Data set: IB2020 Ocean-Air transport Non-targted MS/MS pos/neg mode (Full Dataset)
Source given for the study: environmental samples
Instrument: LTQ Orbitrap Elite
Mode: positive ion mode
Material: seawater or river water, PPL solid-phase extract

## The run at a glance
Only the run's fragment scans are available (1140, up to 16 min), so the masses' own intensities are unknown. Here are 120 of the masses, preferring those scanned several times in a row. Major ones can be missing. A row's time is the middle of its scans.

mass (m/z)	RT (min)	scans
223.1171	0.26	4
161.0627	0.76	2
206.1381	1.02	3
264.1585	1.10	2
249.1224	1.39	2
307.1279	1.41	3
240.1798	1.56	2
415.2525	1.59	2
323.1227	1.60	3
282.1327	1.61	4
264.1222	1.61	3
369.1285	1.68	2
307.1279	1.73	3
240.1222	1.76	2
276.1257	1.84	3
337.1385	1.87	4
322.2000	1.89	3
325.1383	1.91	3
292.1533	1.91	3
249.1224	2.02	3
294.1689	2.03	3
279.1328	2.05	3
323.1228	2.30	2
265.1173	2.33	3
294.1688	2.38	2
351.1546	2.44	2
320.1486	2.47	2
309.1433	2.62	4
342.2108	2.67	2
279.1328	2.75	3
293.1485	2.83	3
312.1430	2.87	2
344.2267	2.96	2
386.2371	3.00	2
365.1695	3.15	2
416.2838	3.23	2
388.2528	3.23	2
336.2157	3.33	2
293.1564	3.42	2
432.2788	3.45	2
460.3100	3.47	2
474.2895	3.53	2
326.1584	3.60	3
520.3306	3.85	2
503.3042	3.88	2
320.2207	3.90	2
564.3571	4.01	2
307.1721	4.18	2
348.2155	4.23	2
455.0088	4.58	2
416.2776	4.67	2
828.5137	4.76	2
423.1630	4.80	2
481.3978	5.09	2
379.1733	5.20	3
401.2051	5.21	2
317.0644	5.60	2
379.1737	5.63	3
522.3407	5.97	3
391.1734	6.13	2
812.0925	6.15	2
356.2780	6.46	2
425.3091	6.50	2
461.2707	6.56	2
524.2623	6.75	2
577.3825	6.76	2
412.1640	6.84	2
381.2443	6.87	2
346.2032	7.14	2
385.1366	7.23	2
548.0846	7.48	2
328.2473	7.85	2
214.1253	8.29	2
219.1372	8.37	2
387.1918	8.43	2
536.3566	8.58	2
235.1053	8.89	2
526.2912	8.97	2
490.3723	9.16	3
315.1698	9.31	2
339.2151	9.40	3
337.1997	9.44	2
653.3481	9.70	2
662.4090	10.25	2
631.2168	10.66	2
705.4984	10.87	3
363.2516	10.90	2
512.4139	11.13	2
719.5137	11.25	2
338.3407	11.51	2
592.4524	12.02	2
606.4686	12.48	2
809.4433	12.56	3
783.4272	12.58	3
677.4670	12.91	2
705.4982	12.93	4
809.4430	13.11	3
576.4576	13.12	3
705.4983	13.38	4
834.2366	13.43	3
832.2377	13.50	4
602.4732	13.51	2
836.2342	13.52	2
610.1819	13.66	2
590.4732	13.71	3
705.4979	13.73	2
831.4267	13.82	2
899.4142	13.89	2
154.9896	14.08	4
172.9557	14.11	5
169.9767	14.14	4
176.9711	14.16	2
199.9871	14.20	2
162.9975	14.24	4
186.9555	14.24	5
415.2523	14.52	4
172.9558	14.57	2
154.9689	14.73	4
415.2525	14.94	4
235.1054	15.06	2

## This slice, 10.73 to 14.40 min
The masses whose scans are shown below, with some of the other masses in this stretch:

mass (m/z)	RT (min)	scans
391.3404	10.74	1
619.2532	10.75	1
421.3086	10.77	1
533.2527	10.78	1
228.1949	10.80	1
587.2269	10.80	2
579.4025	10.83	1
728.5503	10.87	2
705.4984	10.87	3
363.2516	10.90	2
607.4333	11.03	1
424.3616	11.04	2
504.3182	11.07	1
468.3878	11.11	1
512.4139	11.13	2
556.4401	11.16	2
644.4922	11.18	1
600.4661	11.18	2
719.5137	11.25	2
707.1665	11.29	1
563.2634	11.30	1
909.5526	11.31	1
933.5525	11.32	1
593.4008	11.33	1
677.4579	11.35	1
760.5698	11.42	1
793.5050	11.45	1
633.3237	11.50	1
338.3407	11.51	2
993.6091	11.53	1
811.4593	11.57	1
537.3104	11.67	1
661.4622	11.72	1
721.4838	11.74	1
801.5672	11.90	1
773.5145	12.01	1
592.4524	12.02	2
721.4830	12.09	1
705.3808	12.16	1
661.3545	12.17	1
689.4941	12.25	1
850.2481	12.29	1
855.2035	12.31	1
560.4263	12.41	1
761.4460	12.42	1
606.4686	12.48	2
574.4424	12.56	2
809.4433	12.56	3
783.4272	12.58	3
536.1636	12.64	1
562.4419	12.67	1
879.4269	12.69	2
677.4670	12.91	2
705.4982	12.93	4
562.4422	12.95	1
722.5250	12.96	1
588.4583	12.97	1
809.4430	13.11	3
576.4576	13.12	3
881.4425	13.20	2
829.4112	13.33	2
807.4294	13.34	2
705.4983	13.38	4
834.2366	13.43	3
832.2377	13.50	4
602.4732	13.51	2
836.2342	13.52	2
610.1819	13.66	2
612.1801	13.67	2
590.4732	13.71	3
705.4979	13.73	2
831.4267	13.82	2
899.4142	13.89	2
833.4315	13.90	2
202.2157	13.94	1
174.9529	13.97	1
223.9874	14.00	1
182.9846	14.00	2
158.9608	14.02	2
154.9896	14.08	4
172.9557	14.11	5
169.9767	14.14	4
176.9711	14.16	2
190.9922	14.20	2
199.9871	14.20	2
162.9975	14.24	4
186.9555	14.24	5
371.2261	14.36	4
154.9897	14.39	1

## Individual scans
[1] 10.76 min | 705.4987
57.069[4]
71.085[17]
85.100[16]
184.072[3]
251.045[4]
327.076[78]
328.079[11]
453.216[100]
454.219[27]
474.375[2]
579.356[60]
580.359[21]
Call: C45H70O4P+; most likely C45H69O4P as [M+H]+. No structure assigned. (p = 0.72). Likely class: Organic phosphoric acids and derivatives.
Peak assignments: 579.356 C36H52O4P+ (loss of C9H18); 453.216 C27H34O4P+; 327.076 C18H16O4P+; 85.100 C6H13+; 71.085 C5H11+
Possible structures for C45H69O4P [M+H]+ (probability): tris(4-nonylphenyl) phosphate, CCCCCCCCCc1ccc(OP(=O)(Oc2ccc(CCCCCCCCC)cc2)Oc2ccc(CCCCCCCCC)cc2)cc1 (0.09); tris(2-nonylphenyl) phosphate, CCCCCCCCCc1ccccc1OP(=O)(Oc1ccccc1CCCCCCCCC)Oc1ccccc1CCCCCCCCC (0.08); tris[2-(7-methyloctyl)phenyl] phosphate, CC(C)CCCCCCc1ccccc1OP(=O)(Oc1ccccc1CCCCCCC(C)C)Oc1ccccc1CCCCCCC(C)C (0.04); other (0.79)

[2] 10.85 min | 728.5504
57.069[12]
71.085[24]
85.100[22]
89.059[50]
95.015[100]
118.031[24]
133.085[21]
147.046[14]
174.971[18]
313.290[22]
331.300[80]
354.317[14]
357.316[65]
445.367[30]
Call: Low-mass fragments fit 133.085 C6H13O3+, 89.059 C4H9O2+, 85.100 C6H13+, 71.085 C5H11+, 57.069 C4H9+.

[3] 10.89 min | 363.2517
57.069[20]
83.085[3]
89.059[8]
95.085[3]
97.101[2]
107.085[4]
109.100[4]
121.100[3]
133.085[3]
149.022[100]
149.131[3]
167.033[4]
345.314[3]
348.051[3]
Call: C22H35O4+; most likely C22H34O4 as [M+H]+. No structure assigned. (p = 0.92). Likely class: Benzene and substituted derivatives.
Peak assignments: 167.033 C8H7O4+ (loss of C14H28); 149.022 C8H5O3+; 109.100 C8H13+; 57.069 C4H9+
Possible structures for C22H34O4 [M+H]+ (probability): Diisoheptyl phthalate, CC(C)CCCCOC(=O)c1ccccc1C(=O)OCCCCC(C)C (0.20); Diheptyl phthalate, CCCCCCCOC(=O)c1ccccc1C(=O)OCCCCCCC (0.20); bis(2,4-dimethylpentan-3-yl) benzene-1,2-dicarboxylate, CC(C)C(OC(=O)c1ccccc1C(=O)OC(C(C)C)C(C)C)C(C)C (0.05); other (0.55)

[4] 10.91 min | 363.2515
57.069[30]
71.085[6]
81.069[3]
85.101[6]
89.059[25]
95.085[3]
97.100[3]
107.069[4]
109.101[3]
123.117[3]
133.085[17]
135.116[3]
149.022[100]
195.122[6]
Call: C22H35O4+; most likely C22H34O4 as [M+H]+. No structure assigned. (p = 0.94). Likely class: Benzene and substituted derivatives.
Peak assignments: 149.022 C8H5O3+; 85.101 C6H13+; 71.085 C5H11+; 57.069 C4H9+
Possible structures for C22H34O4 [M+H]+ (probability): Diisoheptyl phthalate, CC(C)CCCCOC(=O)c1ccccc1C(=O)OCCCCC(C)C (0.20); Diheptyl phthalate, CCCCCCCOC(=O)c1ccccc1C(=O)OCCCCCCC (0.20); bis(2,4-dimethylpentan-3-yl) benzene-1,2-dicarboxylate, CC(C)C(OC(=O)c1ccccc1C(=O)OC(C(C)C)C(C)C)C(C)C (0.05); other (0.55)

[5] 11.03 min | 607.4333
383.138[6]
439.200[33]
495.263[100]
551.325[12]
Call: Tentative composition C39H59O5+. A better scan would help confirm this. Much of the strong signal is not assigned to this ion.

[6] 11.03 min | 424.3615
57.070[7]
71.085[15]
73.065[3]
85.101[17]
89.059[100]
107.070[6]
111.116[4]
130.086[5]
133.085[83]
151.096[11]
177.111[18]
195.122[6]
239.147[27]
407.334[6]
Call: Likely Laureth-5, CCCCCCCCCCCCOCCOCCOCCOCCOCCO or a close isomer (C22H46O6, [M+NH4]+). (p = 0.81). Likely class: Organooxygen compounds.
Peak assignments: 407.334 C22H47O6+ (loss of NH3); 239.147 C10H23O6+ (loss of C12H27N); 195.122 C8H19O5+; 151.096 C6H15O4+; 107.070 C4H11O3+; 85.101 C6H13+; 71.085 C5H11+; 57.070 C4H9+

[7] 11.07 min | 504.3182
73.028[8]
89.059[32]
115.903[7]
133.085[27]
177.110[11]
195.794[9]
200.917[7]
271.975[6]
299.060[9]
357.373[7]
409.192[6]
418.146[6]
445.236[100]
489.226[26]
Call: Low-mass fragments fit 133.085 C6H13O3+, 89.059 C4H9O2+, 73.028 C3H5O2+.

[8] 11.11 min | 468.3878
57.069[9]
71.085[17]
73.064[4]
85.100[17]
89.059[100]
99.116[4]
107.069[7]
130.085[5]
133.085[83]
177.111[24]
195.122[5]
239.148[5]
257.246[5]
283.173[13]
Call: C24H54NO7+; most likely C24H50O7 as [M+NH4]+. No structure assigned. (p = 0.81). Likely class: Organooxygen compounds.
Peak assignments: 283.173 C12H27O7+ (loss of C12H27N); 257.246 C16H33O2+; 239.148 C10H23O6+; 195.122 C8H19O5+; 107.069 C4H11O3+; 85.100 C6H13+; 73.064 C4H9O+; 71.085 C5H11+; 57.069 C4H9+
Possible structures for C24H50O7 [M+NH4]+ (probability): Hexaethylene glycol monododecyl ether, CCCCCCCCCCCCOCCOCCOCCOCCOCCOCCO (0.38); CCCCCCCCCCC(C)OCCOCCOCCOCCOCCOCCO (in silico) (0.05); other (0.57)

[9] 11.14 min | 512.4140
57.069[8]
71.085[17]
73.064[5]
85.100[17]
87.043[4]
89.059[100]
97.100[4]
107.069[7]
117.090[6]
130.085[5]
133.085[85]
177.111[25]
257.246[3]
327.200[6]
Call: [M+NH4]+ of C26H54O8; a weak lead is Dodecylheptaglycol, CCCCCCCCCCCCOCCOCCOCCOCCOCCOCCOCCO or something close to it. (p = 0.69). Likely class: Organooxygen compounds.
Peak assignments: 327.200 C14H31O8+ (loss of C12H27N); 177.111 C8H17O4+; 133.085 C6H13O3+; 117.090 C6H13O2+; 107.069 C4H11O3+; 89.059 C4H9O2+; 85.100 C6H13+; 73.064 C4H9O+; 71.085 C5H11+; 57.069 C4H9+

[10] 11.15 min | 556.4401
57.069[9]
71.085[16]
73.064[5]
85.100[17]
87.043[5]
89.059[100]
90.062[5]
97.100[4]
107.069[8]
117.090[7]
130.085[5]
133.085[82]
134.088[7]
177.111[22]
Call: Ion formula C28H62NO9+; adduct and structure open. (p = 1.00). Likely class: Organooxygen compounds.
Peak assignments: 177.111 C8H17O4+; 133.085 C6H13O3+; 117.090 C6H13O2+; 107.069 C4H11O3+; 89.059 C4H9O2+; 87.043 C4H7O2+; 85.100 C6H13+; 73.064 C4H9O+; 71.085 C5H11+; 57.069 C4H9+

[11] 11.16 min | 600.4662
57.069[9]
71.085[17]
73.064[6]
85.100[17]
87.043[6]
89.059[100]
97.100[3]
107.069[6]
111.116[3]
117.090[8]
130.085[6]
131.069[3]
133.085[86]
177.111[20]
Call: Ion formula C30H66NO10+; adduct and structure open. (p = 1.00). Likely class: Organooxygen compounds.
Peak assignments: 177.111 C8H17O4+; 133.085 C6H13O3+; 117.090 C6H13O2+; 107.069 C4H11O3+; 89.059 C4H9O2+; 87.043 C4H7O2+; 85.100 C6H13+; 73.064 C4H9O+; 71.085 C5H11+; 57.069 C4H9+

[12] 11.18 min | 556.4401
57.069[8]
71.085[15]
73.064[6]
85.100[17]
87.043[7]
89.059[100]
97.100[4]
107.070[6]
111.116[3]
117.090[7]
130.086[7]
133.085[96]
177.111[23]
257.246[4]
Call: Ion formula C28H62NO9+; adduct and structure open. (p = 1.00). Likely class: Organooxygen compounds.
Peak assignments: 177.111 C8H17O4+; 133.085 C6H13O3+; 117.090 C6H13O2+; 107.070 C4H11O3+; 89.059 C4H9O2+; 87.043 C4H7O2+; 85.100 C6H13+; 73.064 C4H9O+; 71.085 C5H11+; 57.069 C4H9+

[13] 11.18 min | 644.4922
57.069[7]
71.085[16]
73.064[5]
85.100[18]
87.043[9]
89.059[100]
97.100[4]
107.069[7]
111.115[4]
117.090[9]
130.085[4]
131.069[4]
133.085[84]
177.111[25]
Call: [M+NH4]+ of C32H66O11; a weak lead is CCCCCCCCCCCCOCCOCCOCCOCCOCCOCCOCCOCCOCCOCCO or something close to it. (p = 0.53). Likely class: Organooxygen compounds.
Peak assignments: 177.111 C8H17O4+; 133.085 C6H13O3+; 117.090 C6H13O2+; 107.069 C4H11O3+; 89.059 C4H9O2+; 87.043 C4H7O2+; 85.100 C6H13+; 73.064 C4H9O+; 71.085 C5H11+; 57.069 C4H9+

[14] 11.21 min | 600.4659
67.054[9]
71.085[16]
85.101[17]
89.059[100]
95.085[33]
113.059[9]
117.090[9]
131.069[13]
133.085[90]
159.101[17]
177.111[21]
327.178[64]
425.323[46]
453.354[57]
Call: Polidocanol, CCCCCCCCCCCCOCCOCCOCCOCCOCCOCCOCCOCCOCCO or a close isomer (C30H62O10, [M+NH4]+). (p = 0.94).
Peak assignments: 453.354 C27H49O5+; 327.178 C17H27O6+; 177.111 C8H17O4+; 159.101 C8H15O3+; 133.085 C6H13O3+; 131.069 C6H11O3+; 117.090 C6H13O2+; 113.059 C6H9O2+; 95.085 C7H11+; 89.059 C4H9O2+; 85.101 C6H13+; 71.085 C5H11+; 67.054 C5H7+
Possible structures for C30H62O10 [M+NH4]+ (probability): Polidocanol, CCCCCCCCCCCCOCCOCCOCCOCCOCCOCCOCCOCCOCCO (0.49); other (0.51)

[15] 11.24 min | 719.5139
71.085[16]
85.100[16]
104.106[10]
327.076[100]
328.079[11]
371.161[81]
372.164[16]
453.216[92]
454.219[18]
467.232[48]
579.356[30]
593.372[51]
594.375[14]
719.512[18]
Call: C46H72O4P+; most likely C46H71O4P as [M+H]+. No structure assigned. (p = 0.71).
Peak assignments: 719.512 C46H72O4P+ precursor; 593.372 C37H54O4P+ (loss of C9H18); 579.356 C36H52O4P+ (loss of C10H20); 467.232 C28H36O4P+; 453.216 C27H34O4P+; 327.076 C18H16O4P+; 85.100 C6H13+; 71.085 C5H11+

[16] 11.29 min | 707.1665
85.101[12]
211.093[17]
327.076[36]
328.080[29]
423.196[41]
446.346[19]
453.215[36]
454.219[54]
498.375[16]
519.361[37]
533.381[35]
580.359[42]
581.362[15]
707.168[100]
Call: Low-mass fragments fit 85.101 C6H13+.

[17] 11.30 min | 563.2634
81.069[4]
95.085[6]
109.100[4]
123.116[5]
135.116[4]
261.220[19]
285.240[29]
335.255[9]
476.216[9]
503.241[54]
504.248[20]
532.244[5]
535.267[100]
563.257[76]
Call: Precursor loses CO to 535.267, C2H4O2 to 503.241. Low-mass fragments fit 123.116 C9H15+, 95.085 C7H11+. Formula candidates: C33H39O8+, score 0.12; C28H44NaO8S+, score 0.10.

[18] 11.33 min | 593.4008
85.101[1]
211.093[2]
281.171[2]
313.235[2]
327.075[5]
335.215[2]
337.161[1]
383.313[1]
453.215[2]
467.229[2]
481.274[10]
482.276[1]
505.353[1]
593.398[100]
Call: C32H58NaO8+; most likely C32H58O8 as [M+Na]+. No structure assigned. (p = 0.91). Likely class: Fatty Acyls.
Peak assignments: 593.398 C32H58NaO8+ precursor; 481.274 C24H42NaO8+ (loss of C8H16); 383.313 C23H43O4+; 337.161 C16H26NaO6+; 313.235 C18H33O4+; 281.171 C14H26NaO4+; 211.093 C9H16NaO4+; 85.101 C6H13+

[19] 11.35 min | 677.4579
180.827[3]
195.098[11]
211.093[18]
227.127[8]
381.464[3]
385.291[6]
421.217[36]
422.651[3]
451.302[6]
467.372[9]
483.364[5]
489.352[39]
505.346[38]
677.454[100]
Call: Tentative composition C37H66NaO9+.
Peak assignments: 677.454 C37H66NaO9+ precursor; 505.346 C28H50NaO6+ (loss of C9H16O3); 489.352 C28H50NaO5+ (loss of C9H16O4); 483.364 C28H51O6+ (loss of C9H15NaO3); 451.302 C26H43O6+; 421.217 C21H34NaO7+; 385.291 C22H41O5+; 227.127 C12H19O4+; 211.093 C9H16NaO4+; 195.098 C9H16NaO3+

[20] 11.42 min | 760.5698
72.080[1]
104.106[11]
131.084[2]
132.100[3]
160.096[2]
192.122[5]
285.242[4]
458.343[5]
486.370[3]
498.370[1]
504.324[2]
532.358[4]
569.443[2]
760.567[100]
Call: Tentative composition C45H78NO8+.
Peak assignments: 760.567 C45H78NO8+ precursor; 458.343 C25H48NO6+; 192.122 C8H18NO4+; 160.096 C7H14NO3+; 132.100 C6H14NO2+; 131.084 C10H11+; 104.106 C5H14NO+; 72.080 C4H10N+

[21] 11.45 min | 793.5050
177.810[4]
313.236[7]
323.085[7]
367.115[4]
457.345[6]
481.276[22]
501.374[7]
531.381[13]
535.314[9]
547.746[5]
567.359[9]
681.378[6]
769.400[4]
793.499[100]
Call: Tentative composition C42H74NaO12+. A better scan would help confirm this.

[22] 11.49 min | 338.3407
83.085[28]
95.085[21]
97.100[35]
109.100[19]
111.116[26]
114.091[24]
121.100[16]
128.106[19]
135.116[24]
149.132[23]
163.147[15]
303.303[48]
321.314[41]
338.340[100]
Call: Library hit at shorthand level: FA 22:1 amide | C22H43NO | [M+H]+. Belongs to fatty acid amide.
Peak assignments: 338.340 C22H44NO+ precursor; 321.314 C22H41O+ (loss of NH3); 303.303 C22H39+ (loss of H2O + NH3); 163.147 C12H19+; 149.132 C11H17+; 135.116 C10H15+; 128.106 C7H14NO+; 121.100 C9H13+; 114.091 C6H12NO+; 111.116 C8H15+; 109.100 C8H13+; 97.100 C7H13+; 95.085 C7H11+; 83.085 C6H11+

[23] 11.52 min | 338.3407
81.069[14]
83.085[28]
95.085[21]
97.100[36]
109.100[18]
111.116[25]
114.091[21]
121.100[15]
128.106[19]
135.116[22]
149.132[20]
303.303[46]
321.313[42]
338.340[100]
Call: [M+H]+ of FA 22:1 amide, C22H43NO; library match, given at the level the spectrum supports. The chain is known only by its carbons and double bonds. Belongs to fatty acid amide.
Peak assignments: 338.340 C22H44NO+ precursor; 321.313 C22H41O+ (loss of NH3); 303.303 C22H39+ (loss of H2O + NH3); 149.132 C11H17+; 135.116 C10H15+; 128.106 C7H14NO+; 121.100 C9H13+; 114.091 C6H12NO+; 111.116 C8H15+; 109.100 C8H13+; 97.100 C7H13+; 95.085 C7H11+; 83.085 C6H11+; 81.069 C6H9+

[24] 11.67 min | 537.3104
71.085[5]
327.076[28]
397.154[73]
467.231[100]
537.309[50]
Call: C33H46O4P+; most likely C33H45O4P as [M+H]+. No structure assigned. (p = 0.77). Likely class: Organic phosphoric acids and derivatives.
Peak assignments: 537.309 C33H46O4P+ precursor; 467.231 C28H36O4P+ (loss of C5H10); 397.154 C23H26O4P+ (loss of C10H20); 327.076 C18H16O4P+; 71.085 C5H11+
Possible structures for C33H45O4P [M+H]+ (probability): tris[4-(2-methylbutan-2-yl)phenyl] phosphate, CCC(C)(C)c1ccc(OP(=O)(Oc2ccc(C(C)(C)CC)cc2)Oc2ccc(C(C)(C)CC)cc2)cc1 (0.49); tris[2-(2-methylbutan-2-yl)phenyl] phosphate, CCC(C)(C)c1ccccc1OP(=O)(Oc1ccccc1C(C)(C)CC)Oc1ccccc1C(C)(C)CC (0.03); tris(4-pentan-3-ylphenyl) phosphate, CCC(CC)c1ccc(OP(=O)(Oc2ccc(C(CC)CC)cc2)Oc2ccc(C(CC)CC)cc2)cc1 (0.03); other (0.45)

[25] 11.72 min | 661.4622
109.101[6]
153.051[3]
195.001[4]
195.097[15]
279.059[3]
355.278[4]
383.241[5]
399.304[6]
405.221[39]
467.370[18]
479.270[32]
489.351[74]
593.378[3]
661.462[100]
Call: Tentative composition C37H66NaO8+.
Peak assignments: 661.462 C37H66NaO8+ precursor; 489.351 C28H50NaO5+ (loss of C9H16O3); 467.370 C28H51O5+ (loss of C9H15NaO3); 405.221 C21H34NaO6+; 399.304 C21H44NaO5+; 383.241 C21H35O6+; 195.097 C9H16NaO3+; 109.101 C8H13+

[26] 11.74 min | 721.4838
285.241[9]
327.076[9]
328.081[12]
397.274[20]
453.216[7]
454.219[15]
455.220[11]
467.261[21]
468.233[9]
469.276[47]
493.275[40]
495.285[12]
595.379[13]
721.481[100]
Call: Unknown.

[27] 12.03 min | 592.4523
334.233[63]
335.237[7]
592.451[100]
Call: C33H63NNaO6+; most likely C33H63NO6 as [M+Na]+. No structure assigned. (p = 0.90). Likely class: Carboxylic acids and derivatives.
Peak assignments: 592.451 C33H63NNaO6+ precursor; 334.233 C18H33NNaO3+
Possible structures for C33H63NO6 [M+Na]+ (probability): CC(C)CCCCCCCCCCC(CC(=O)NCC(=O)O)OC(=O)CC(O)CCCCCCCCCC(C)C (in silico) (0.12); COC(=O)CNC(=O)CC(CCCCCCCCCC(C)C)OC(=O)CC(O)CCCCCCCCCC(C)C (in silico) (0.05); other (0.83)

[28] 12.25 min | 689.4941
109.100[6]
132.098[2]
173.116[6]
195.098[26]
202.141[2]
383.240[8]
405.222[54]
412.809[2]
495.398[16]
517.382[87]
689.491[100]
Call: Tentative composition C39H70NaO8+.
Peak assignments: 689.491 C39H70NaO8+ precursor; 517.382 C30H54NaO5+ (loss of C9H16O3); 495.398 C28H56NaO5+ (loss of C11H14O3); 405.222 C21H34NaO6+; 383.240 C21H35O6+; 195.098 C9H16NaO3+; 173.116 C9H17O3+; 109.100 C8H13+

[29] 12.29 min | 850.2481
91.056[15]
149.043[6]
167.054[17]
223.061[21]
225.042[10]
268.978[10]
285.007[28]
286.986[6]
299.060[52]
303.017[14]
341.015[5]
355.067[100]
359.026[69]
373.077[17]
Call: Reads as siloxane background ion. (p = 0.95)

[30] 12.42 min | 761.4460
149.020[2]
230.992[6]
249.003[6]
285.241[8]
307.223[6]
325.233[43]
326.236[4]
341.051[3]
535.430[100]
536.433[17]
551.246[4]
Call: A weak lead: SQDG 28:0, C37H70O12S, [M+Na]+. (p = 0.69).
Peak assignments: 535.430 C31H60NaO5+; 325.233 C17H34NaO4+; 307.223 C17H32NaO3+; 285.241 C17H33O3+; 249.003 C6H10NaO7S+; 230.992 C6H8NaO6S+

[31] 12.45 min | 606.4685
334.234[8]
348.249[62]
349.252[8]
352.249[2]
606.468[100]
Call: Tentative composition C34H65NNaO6+. (p = 0.66).
Peak assignments: 606.468 C34H65NNaO6+ precursor; 348.249 C19H35NNaO3+

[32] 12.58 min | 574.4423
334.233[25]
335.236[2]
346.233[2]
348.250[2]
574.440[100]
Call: C33H61NNaO5+; most likely C33H61NO5 as [M+Na]+. No structure assigned. (p = 0.99). Likely class: Carboxylic acids and derivatives.
Peak assignments: 574.440 C33H61NNaO5+ precursor; 348.250 C19H35NNaO3+; 346.233 C19H33NNaO3+; 334.233 C18H33NNaO3+
Possible structures for C33H61NO5 [M+Na]+ (probability): CC(C)CCCCCCCC=CCCC(=O)OC(CCCCCCCCCCC(C)C)CC(=O)NCC(=O)O (0.24); 2-[8-[(Z)-pentadec-9-enoyl]oxyhexadecanoylamino]acetic acid, CCCCCC=CCCCCCCCC(=O)OC(CCCCCCCC)CCCCCCC(=O)NCC(=O)O (0.13); other (0.63)

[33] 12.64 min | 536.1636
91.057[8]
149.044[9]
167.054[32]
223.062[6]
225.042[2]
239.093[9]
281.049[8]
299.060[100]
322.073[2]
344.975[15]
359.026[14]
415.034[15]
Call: Reads as siloxane background ion. (p = 0.95)

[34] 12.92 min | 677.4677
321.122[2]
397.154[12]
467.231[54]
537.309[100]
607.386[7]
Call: Tentative composition C43H66O4P+. (p = 0.67).
Peak assignments: 607.386 C38H56O4P+ (loss of C5H10); 537.309 C33H46O4P+ (loss of C10H20); 467.231 C28H36O4P+; 397.154 C23H26O4P+
Possible structures for C43H65O4P [M+H]+ (probability): CCC(C)(C)c1ccc(OP(=O)(Oc2ccc(C(C)(C)CC)cc2C(C)(C)CC)Oc2ccc(C(C)(C)CC)cc2C(C)(C)CC)cc1 (in silico) (0.17); other (0.83)

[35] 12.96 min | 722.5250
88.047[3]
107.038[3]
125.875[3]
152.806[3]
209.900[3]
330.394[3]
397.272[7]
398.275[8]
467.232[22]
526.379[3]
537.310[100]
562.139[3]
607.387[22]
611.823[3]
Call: Tentative composition C45H73NO4P+. This ion alone may not settle the call. (p = 0.60).
Peak assignments: 607.387 C38H56O4P+ (loss of C7H17N); 537.310 C33H46O4P+ (loss of C12H27N); 467.232 C28H36O4P+

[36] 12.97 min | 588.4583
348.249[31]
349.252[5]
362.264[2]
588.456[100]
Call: C34H63NNaO5+; most likely C34H63NO5 as [M+Na]+. No structure assigned. (p = 0.98). Likely class: Carboxylic acids and derivatives.
Peak assignments: 588.456 C34H63NNaO5+ precursor; 362.264 C20H37NNaO3+; 348.249 C19H35NNaO3+

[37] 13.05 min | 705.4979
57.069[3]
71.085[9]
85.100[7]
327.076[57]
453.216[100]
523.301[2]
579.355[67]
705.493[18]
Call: Tentative composition C45H70O4P+. (p = 0.67). Likely class: Organic phosphoric acids and derivatives.
Peak assignments: 705.493 C45H70O4P+ precursor; 579.355 C36H52O4P+ (loss of C9H18); 453.216 C27H34O4P+; 327.076 C18H16O4P+; 85.100 C6H13+; 71.085 C5H11+
Possible structures for C45H69O4P [M+H]+ (probability): tris(2-nonylphenyl) phosphate, CCCCCCCCCc1ccccc1OP(=O)(Oc1ccccc1CCCCCCCCC)Oc1ccccc1CCCCCCCCC (0.09); tris[2-(7-methyloctyl)phenyl] phosphate, CC(C)CCCCCCc1ccccc1OP(=O)(Oc1ccccc1CCCCCCC(C)C)Oc1ccccc1CCCCCCC(C)C (0.07); tris(4-nonylphenyl) phosphate, CCCCCCCCCc1ccc(OP(=O)(Oc2ccc(CCCCCCCCC)cc2)Oc2ccc(CCCCCCCCC)cc2)cc1 (0.07); CCCCCCC(C)(C)c1ccc(OP(=O)(Oc2ccc(C(C)(C)CCCCCC)cc2)Oc2ccc(C(C)(C)CCCCCC)cc2)cc1 (in silico) (0.04); other (0.73)

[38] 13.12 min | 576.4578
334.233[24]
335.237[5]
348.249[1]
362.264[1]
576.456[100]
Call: C33H63NNaO5+; most likely C33H63NO5 as [M+Na]+. No structure assigned. (p = 1.00). Likely class: Carboxylic acids and derivatives.
Peak assignments: 576.456 C33H63NNaO5+ precursor; 348.249 C19H35NNaO3+; 334.233 C18H33NNaO3+
Possible structures for C33H63NO5 [M+Na]+ (probability): Topostin B-553, CCCCCCCCCCCCCC(CC(=O)NCC(=O)O)OC(=O)CCCCCCCCCCCC(C)C (0.29); NAGly 15:0/16:0, CCCCCCCCCCCCCCC(=O)OC(CCCCCCCC)CCCCCCC(=O)NCC(=O)O (0.26); CC(C)CCCCCCCCCCCC(=O)OC(CCCCCCCCCCC(C)C)CC(=O)NCC(=O)O (0.08); CC(C)CCCCCCCCCCCC(CC(=O)NCC(=O)O)OC(=O)CCCCCCCCCCC(C)C (0.05); other (0.32)

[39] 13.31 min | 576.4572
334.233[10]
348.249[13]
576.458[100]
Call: C33H63NNaO5+; most likely C33H63NO5 as [M+Na]+. No structure assigned. (p = 0.93). Likely class: Carboxylic acids and derivatives. A better scan would help confirm this.
Peak assignments: 576.458 C33H63NNaO5+ precursor; 348.249 C19H35NNaO3+; 334.233 C18H33NNaO3+
Possible structures for C33H63NO5 [M+Na]+ (probability): Topostin B-553, CCCCCCCCCCCCCC(CC(=O)NCC(=O)O)OC(=O)CCCCCCCCCCCC(C)C (0.26); NAGly 15:0/16:0, CCCCCCCCCCCCCCC(=O)OC(CCCCCCCC)CCCCCCC(=O)NCC(=O)O (0.24); CC(C)CCCCCCCCCCCC(=O)OC(CCCCCCCCCCC(C)C)CC(=O)NCC(=O)O (0.07); CC(C)CCCCCCCCCCCC(CC(=O)NCC(=O)O)OC(=O)CCCCCCCCCCC(C)C (0.05); other (0.38)

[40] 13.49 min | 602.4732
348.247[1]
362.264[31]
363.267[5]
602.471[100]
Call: C35H65NNaO5+; most likely C35H65NO5 as [M+Na]+. No structure assigned. (p = 0.99). Likely class: Carboxylic acids and derivatives.
Peak assignments: 602.471 C35H65NNaO5+ precursor; 362.264 C20H37NNaO3+
Possible structures for C35H65NO5 [M+Na]+ (probability): COC(=O)CNC(=O)CC(CCCCCCCCCCCC(C)C)OC(=O)CCC=CCCCCCCCC(C)C (0.13); 2-[9-[(Z)-pentadec-9-enoyl]oxyoctadecanoylamino]acetic acid, CCCCCC=CCCCCCCCC(=O)OC(CCCCCCCCC)CCCCCCCC(=O)NCC(=O)O (0.12); CC(C)CCCCCCCC=CCCC(=O)OC(CCCCCCCCCCCCC(C)C)CC(=O)NCC(=O)O (in silico) (0.07); other (0.68)

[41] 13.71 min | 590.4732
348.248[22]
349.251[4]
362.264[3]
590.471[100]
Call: C34H65NNaO5+; most likely C34H65NO5 as [M+Na]+. No structure assigned. (p = 0.99). Likely class: Carboxylic acids and derivatives.
Peak assignments: 590.471 C34H65NNaO5+ precursor; 362.264 C20H37NNaO3+; 348.248 C19H35NNaO3+

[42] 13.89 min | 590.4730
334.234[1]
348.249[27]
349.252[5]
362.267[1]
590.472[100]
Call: C34H65NNaO5+; most likely C34H65NO5 as [M+Na]+. No structure assigned. (p = 0.99). Likely class: Carboxylic acids and derivatives.
Peak assignments: 590.472 C34H65NNaO5+ precursor; 348.249 C19H35NNaO3+

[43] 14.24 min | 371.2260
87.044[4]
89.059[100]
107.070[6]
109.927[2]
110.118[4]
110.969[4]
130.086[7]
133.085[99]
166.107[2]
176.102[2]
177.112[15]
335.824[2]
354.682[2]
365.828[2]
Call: Tentative composition C16H35O9+. This ion alone may not settle the call. (p = 0.89).
Peak assignments: 177.112 C8H17O4+ (loss of C8H18O5); 133.085 C6H13O3+; 107.070 C4H11O3+; 89.059 C4H9O2+

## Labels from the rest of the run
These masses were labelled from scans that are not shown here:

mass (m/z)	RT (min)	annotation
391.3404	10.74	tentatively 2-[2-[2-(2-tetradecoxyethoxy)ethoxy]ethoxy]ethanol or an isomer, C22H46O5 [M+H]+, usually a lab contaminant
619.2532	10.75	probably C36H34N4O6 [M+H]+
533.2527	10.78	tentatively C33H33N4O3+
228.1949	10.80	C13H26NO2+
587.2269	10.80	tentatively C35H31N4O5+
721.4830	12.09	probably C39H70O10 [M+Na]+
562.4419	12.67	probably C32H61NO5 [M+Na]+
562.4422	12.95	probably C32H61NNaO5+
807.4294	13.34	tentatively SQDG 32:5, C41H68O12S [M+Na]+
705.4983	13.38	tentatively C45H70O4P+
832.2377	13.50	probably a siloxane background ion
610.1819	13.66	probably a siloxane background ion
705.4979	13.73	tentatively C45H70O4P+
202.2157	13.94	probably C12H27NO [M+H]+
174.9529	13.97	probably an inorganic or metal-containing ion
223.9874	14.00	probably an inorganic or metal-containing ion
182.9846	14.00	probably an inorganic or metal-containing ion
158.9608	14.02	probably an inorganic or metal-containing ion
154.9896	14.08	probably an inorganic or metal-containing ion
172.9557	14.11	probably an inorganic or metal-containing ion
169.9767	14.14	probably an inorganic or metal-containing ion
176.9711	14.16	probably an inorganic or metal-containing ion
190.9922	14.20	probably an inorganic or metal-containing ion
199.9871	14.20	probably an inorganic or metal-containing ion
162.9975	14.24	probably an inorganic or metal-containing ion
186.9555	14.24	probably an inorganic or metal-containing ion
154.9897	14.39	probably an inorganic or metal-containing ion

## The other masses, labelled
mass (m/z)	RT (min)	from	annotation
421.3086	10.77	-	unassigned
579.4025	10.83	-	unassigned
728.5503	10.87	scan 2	unassigned
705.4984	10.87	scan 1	probably C45H69O4P [M+H]+
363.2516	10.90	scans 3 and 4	probably C22H34O4 [M+H]+
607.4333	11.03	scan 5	tentatively C39H59O5+ (the spectrum may be mixed)
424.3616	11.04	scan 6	likely Laureth-5 or an isomer, C22H46O6 [M+NH4]+, usually a lab contaminant
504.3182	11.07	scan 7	unassigned
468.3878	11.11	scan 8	probably C24H50O7 [M+NH4]+, in a PEG-type series, so probably a contaminant
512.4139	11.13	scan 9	tentatively Dodecylheptaglycol or an isomer, C26H54O8 [M+NH4]+, usually a lab contaminant
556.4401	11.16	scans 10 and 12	C28H62NO9+, in a PEG-type series, so probably a contaminant
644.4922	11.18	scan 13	tentatively CCCCCCCCCCCCOCCOCCOCCOCCOCCOCCOCCOCCOCCOCCO or an isomer, C32H66O11 [M+NH4]+, usually a lab contaminant
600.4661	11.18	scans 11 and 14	Polidocanol or an isomer, C30H62O10 [M+NH4]+, usually a lab contaminant
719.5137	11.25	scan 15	probably C46H71O4P [M+H]+
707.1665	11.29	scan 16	unassigned
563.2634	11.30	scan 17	unassigned
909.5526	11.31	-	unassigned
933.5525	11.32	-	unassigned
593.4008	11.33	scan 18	probably C32H58O8 [M+Na]+
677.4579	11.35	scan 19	tentatively C37H66NaO9+
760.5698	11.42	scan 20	tentatively C45H78NO8+
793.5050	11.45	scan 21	tentatively C42H74NaO12+
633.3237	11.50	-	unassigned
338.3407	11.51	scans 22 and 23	putatively FA 22:1 amide, C22H43NO [M+H]+, usually a lab contaminant
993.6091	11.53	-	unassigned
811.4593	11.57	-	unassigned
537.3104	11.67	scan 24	probably C33H45O4P [M+H]+
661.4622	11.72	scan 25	tentatively C37H66NaO8+
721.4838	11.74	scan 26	unassigned
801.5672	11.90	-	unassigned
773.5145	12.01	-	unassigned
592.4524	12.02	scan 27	probably C33H63NO6 [M+Na]+
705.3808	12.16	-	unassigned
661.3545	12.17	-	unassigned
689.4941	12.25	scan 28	tentatively C39H70NaO8+
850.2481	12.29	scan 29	probably a siloxane background ion
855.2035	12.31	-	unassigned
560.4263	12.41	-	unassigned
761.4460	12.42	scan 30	tentatively SQDG 28:0, C37H70O12S [M+Na]+
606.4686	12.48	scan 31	tentatively C34H65NNaO6+
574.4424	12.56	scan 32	probably C33H61NO5 [M+Na]+
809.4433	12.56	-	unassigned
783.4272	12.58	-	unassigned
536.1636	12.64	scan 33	probably a siloxane background ion
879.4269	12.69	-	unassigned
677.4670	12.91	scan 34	tentatively C43H66O4P+
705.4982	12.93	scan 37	tentatively C45H70O4P+
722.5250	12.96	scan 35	tentatively C45H73NO4P+
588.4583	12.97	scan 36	probably C34H63NO5 [M+Na]+
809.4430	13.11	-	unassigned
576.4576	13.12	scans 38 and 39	probably C33H63NO5 [M+Na]+
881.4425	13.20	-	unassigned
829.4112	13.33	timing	probably [M+2Na-H]+ of the molecule that gives 807.4294 (tentatively SQDG 32:5)
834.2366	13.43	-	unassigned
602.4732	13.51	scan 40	probably C35H65NO5 [M+Na]+
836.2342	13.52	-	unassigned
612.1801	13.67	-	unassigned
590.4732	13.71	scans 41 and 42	probably C34H65NO5 [M+Na]+
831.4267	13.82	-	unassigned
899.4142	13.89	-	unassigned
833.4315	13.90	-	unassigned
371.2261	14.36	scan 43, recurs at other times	tentatively C16H35O9+ (perhaps background, or a peak's tail)

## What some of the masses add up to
- At 13.34 min, 2 masses probably come from one molecule, tentatively SQDG 32:5 (C41H68O12S): 807.4294 [M+Na]+ and 829.4112 [M+2Na-H]+.